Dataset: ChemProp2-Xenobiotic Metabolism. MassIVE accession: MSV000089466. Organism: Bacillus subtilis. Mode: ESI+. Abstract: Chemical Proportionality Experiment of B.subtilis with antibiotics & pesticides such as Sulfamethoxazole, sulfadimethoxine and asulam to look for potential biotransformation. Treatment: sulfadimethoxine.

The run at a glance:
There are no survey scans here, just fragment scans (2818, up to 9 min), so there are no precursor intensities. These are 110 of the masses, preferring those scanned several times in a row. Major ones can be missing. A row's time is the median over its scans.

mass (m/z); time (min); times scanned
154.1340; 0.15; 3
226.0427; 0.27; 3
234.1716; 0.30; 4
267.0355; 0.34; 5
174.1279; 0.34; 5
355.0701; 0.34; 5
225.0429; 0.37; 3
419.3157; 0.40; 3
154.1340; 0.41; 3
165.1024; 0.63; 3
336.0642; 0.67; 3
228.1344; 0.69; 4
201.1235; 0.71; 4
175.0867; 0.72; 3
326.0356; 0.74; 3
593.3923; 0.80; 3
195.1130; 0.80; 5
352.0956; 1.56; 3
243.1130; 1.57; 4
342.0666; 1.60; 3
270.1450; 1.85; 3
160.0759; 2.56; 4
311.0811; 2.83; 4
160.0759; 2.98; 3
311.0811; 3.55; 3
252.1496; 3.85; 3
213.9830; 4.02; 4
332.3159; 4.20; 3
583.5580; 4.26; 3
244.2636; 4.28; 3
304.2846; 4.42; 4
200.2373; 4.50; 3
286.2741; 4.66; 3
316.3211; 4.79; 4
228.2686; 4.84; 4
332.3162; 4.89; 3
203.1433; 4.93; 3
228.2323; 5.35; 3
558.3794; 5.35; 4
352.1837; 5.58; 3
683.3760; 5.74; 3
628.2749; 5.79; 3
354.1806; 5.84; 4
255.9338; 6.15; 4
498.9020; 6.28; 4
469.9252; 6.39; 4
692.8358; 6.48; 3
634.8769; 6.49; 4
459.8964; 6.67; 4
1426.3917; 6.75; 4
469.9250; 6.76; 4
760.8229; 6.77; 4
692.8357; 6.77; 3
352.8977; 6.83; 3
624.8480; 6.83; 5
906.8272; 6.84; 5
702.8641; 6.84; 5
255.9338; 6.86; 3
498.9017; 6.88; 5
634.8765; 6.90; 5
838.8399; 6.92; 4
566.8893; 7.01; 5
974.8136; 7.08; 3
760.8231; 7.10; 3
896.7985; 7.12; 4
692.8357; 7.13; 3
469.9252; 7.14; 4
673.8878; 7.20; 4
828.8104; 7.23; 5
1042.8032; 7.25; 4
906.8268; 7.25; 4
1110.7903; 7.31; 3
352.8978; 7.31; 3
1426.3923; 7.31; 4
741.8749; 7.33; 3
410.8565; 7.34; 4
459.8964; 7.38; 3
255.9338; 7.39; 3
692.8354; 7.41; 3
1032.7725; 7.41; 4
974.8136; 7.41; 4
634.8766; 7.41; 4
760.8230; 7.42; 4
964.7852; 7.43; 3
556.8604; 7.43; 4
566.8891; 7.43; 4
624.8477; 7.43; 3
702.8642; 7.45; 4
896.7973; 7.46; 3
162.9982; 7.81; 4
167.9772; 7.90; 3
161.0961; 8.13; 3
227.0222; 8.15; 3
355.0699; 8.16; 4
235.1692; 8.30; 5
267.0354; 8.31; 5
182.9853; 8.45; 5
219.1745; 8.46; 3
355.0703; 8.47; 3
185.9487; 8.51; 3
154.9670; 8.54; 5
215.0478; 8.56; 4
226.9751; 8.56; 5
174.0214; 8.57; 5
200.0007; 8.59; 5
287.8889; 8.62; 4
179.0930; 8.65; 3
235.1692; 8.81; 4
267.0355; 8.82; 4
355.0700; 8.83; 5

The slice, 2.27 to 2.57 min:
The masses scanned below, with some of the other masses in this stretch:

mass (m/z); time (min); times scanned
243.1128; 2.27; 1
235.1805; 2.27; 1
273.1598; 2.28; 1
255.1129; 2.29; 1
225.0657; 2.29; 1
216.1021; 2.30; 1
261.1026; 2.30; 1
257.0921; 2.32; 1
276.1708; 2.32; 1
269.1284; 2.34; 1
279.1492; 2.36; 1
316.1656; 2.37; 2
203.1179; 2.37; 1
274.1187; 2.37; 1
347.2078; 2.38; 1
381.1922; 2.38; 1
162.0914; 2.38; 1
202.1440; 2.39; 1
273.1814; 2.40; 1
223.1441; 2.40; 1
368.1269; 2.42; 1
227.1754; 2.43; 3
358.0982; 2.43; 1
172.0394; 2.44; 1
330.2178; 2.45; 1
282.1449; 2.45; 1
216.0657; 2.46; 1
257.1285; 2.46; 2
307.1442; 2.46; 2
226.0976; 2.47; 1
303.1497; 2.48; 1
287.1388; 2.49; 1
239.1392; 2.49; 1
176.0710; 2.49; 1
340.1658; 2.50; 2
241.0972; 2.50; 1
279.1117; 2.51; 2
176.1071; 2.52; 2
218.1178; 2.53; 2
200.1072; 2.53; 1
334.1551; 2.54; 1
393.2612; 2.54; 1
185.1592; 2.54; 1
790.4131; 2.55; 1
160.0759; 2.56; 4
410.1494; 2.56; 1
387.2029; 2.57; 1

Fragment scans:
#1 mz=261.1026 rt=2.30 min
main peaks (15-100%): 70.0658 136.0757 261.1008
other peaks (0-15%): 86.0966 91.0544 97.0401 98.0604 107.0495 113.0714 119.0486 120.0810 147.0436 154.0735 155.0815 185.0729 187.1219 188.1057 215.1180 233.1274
Fragments with one fitting formula: 155.0815 C7H11N2O2+, 136.0757 C8H10NO+, 120.0810 C8H10N+, 107.0495 C7H7O+, 98.0604 C5H8NO+. Often a marker: 136.0757 (tyrosine immonium), 120.0810 (phenylalanine immonium); isomers are possible.

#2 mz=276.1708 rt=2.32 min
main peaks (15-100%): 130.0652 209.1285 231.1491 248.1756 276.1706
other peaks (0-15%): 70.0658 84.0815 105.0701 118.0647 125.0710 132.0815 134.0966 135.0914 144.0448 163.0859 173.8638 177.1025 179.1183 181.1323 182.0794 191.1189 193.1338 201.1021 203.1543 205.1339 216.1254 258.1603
Ion formula C15H22N3O2+; adduct and structure open. (p = 1.00) Likely class: Carboxylic acids and derivatives.

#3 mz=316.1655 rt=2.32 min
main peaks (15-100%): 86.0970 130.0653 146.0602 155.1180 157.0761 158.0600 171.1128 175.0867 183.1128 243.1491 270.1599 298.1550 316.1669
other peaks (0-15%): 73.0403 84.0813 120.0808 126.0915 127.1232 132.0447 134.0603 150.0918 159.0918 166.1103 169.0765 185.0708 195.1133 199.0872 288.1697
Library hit: CC(C)CC1NC(=O)C2CC3(O)c4ccccc4NC3N2C1=O; C17H21N3O3; [M+H]+. Isomers are not excluded.

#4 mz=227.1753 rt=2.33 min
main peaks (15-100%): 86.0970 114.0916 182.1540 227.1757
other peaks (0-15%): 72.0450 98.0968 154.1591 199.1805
Ion formula C12H23N2O2+; adduct and structure open. (p = 1.00) Likely class: Carboxylic acids and derivatives.

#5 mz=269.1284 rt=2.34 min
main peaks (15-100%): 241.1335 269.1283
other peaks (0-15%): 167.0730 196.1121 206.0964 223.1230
Likely formula C16H16N2O2 ([M+H]+, ion C16H17N2O2+). (p = 0.96).
Candidates for C16H16N2O2 [M+H]+, with the chance of each: 1-butyl-9H-pyrido[3,4-b]indole-3-carboxylic acid, CCCCc1nc(C(=O)O)cc2c1[nH]c1ccccc12 (0.35) | CC(C)Cc1nc(C(=O)O)cc2c1[nH]c1ccccc12 (in silico) (0.12) | none of these (0.53)

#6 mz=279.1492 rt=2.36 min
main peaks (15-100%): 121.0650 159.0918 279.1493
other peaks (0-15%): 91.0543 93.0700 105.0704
Likely formula C18H18N2O ([M+H]+, ion C18H19N2O+). (p = 0.76).
Candidates for C18H18N2O [M+H]+, with the chance of each: 4-[2-(quinolin-2-ylmethylamino)ethyl]phenol, Oc1ccc(CCNCc2ccc3ccccc3n2)cc1 (0.28) | 4-[2-[(2-methylquinolin-4-yl)amino]ethyl]phenol, Cc1cc(NCCc2ccc(O)cc2)c2ccccc2n1 (0.21) | none of these (0.51)

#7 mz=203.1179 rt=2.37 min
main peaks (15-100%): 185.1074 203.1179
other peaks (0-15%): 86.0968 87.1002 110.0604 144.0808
Likely formula C12H14N2O ([M+H]+, ion C12H15N2O+). (p = 0.86)

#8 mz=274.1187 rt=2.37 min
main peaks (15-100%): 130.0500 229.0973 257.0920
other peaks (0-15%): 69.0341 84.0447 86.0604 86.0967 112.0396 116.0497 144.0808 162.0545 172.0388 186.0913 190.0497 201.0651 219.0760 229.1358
Ion formula C14H16N3O3+; adduct and structure open. (p = 0.99)

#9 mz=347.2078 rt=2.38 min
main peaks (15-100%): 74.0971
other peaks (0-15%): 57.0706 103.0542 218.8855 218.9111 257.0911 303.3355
Tentative composition C18H27N4O3+. This ion alone may not settle the call. (p = 0.61)

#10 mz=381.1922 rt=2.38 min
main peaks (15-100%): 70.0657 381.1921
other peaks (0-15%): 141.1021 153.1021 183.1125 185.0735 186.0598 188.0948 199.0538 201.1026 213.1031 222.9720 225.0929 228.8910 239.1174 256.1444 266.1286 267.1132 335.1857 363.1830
Likely formula C21H24N4O3 ([M+H]+, ion C21H25N4O3+). (p = 0.83)

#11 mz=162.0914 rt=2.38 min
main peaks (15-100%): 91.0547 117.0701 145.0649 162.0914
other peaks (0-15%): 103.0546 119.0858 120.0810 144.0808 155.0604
Ion formula C10H12NO+; adduct and structure open. (p = 0.99)

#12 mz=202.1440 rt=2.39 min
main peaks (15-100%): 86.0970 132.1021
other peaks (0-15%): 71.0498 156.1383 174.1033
Likely formula C10H19NO3 ([M+H]+, ion C10H20NO3+). (p = 1.00)

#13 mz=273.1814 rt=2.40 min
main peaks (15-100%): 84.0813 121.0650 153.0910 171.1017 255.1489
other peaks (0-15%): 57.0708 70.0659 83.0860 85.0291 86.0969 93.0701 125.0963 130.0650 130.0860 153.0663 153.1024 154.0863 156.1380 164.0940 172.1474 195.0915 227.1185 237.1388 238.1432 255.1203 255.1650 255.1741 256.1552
Tentative composition C13H25N2O4+. (p = 0.81)

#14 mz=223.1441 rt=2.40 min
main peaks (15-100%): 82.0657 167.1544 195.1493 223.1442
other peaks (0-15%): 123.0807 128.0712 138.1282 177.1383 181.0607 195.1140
Ion formula C12H19N2O2+; adduct and structure open. (p = 1.00)

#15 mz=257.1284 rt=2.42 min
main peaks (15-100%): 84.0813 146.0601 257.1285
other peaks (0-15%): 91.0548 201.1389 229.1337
Ion formula C15H17N2O2+; adduct and structure open. (p = 0.99)

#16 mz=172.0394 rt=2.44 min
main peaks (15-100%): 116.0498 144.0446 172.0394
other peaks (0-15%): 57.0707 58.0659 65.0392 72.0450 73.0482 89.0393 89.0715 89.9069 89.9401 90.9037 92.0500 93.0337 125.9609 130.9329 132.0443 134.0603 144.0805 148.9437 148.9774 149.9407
Ion formula C10H6NO2+; adduct and structure open. (p = 0.99)

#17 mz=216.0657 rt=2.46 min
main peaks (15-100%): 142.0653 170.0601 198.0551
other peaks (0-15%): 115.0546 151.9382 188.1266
Likely formula C12H9NO3 ([M+H]+, ion C12H10NO3+). (p = 0.96)

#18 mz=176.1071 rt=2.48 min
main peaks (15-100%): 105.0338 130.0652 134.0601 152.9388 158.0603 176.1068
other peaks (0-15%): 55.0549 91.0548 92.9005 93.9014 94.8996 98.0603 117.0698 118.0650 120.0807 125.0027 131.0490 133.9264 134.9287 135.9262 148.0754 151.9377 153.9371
Ion formula C11H14NO+; adduct and structure open. (p = 0.97)

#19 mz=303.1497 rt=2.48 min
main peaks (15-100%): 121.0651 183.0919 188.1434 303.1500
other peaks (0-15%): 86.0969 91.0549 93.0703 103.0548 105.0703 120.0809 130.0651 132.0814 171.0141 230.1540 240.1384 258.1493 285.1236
Fragments with one fitting formula: 121.0651 C8H9O+, 105.0703 C8H9+, 93.0703 C7H9+, 86.0969 C5H12N+.

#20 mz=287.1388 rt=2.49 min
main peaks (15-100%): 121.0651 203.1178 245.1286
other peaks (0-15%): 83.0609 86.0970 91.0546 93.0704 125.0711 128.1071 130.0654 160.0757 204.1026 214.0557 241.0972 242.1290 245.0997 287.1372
Ion formula C16H19N2O3+; adduct and structure open. (p = 0.98)

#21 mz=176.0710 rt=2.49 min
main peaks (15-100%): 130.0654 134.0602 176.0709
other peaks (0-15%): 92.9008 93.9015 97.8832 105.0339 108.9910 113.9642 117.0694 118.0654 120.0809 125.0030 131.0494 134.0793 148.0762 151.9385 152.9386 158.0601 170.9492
Likely formula C10H9NO2 ([M+H]+, ion C10H10NO2+). (p = 0.85)

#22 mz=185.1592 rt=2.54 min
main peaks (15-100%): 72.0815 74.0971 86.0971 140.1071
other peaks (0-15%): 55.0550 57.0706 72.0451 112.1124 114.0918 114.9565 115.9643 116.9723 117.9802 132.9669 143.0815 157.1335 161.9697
Unassigned.

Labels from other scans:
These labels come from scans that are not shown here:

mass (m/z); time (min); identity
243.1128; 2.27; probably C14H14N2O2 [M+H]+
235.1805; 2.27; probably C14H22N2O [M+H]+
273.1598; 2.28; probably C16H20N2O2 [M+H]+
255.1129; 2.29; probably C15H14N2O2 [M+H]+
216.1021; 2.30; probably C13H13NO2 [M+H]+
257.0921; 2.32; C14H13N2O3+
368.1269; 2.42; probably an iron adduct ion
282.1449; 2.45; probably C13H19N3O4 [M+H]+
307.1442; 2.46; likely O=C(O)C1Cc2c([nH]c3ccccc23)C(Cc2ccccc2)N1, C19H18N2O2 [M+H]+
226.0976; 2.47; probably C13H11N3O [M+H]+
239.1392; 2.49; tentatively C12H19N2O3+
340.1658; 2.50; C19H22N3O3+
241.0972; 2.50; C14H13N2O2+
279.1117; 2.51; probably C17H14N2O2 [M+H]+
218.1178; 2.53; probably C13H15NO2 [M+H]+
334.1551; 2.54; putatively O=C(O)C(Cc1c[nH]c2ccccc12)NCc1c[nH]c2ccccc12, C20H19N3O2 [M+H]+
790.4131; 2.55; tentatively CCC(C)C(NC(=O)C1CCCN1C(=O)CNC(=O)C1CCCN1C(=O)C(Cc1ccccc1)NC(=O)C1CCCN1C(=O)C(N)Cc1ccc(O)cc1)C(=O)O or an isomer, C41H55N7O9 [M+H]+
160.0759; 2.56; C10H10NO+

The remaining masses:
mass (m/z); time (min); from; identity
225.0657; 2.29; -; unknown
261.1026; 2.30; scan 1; unknown
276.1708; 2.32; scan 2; C15H22N3O2+
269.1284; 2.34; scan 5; probably C16H16N2O2 [M+H]+
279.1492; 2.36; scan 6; probably C18H18N2O [M+H]+
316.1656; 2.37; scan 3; putatively CC(C)CC1NC(=O)C2CC3(O)c4ccccc4NC3N2C1=O or an isomer, C17H21N3O3 [M+H]+
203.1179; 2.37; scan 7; probably C12H14N2O [M+H]+
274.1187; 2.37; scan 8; C14H16N3O3+
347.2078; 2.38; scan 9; tentatively C18H27N4O3+
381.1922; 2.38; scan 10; probably C21H24N4O3 [M+H]+
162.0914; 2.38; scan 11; C10H12NO+
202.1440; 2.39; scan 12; probably C10H19NO3 [M+H]+
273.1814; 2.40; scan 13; tentatively C13H25N2O4+
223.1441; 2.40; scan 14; C12H19N2O2+
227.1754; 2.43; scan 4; C12H23N2O2+
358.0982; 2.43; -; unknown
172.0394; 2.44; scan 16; C10H6NO2+
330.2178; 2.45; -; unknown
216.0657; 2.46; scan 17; probably C12H9NO3 [M+H]+
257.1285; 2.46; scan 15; C15H17N2O2+
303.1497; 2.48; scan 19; unknown
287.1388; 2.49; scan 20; C16H19N2O3+
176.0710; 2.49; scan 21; probably C10H9NO2 [M+H]+
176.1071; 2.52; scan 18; C11H14NO+
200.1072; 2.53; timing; probably [M+H-H2O]+ of the molecule that gives 218.1178 (C13H15NO2)
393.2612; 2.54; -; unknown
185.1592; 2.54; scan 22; unknown
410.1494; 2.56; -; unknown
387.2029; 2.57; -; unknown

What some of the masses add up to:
- At 2.53 min, 2 masses probably come from one molecule, C13H15NO2: 218.1178 [M+H]+ and 200.1072 [M+H-H2O]+.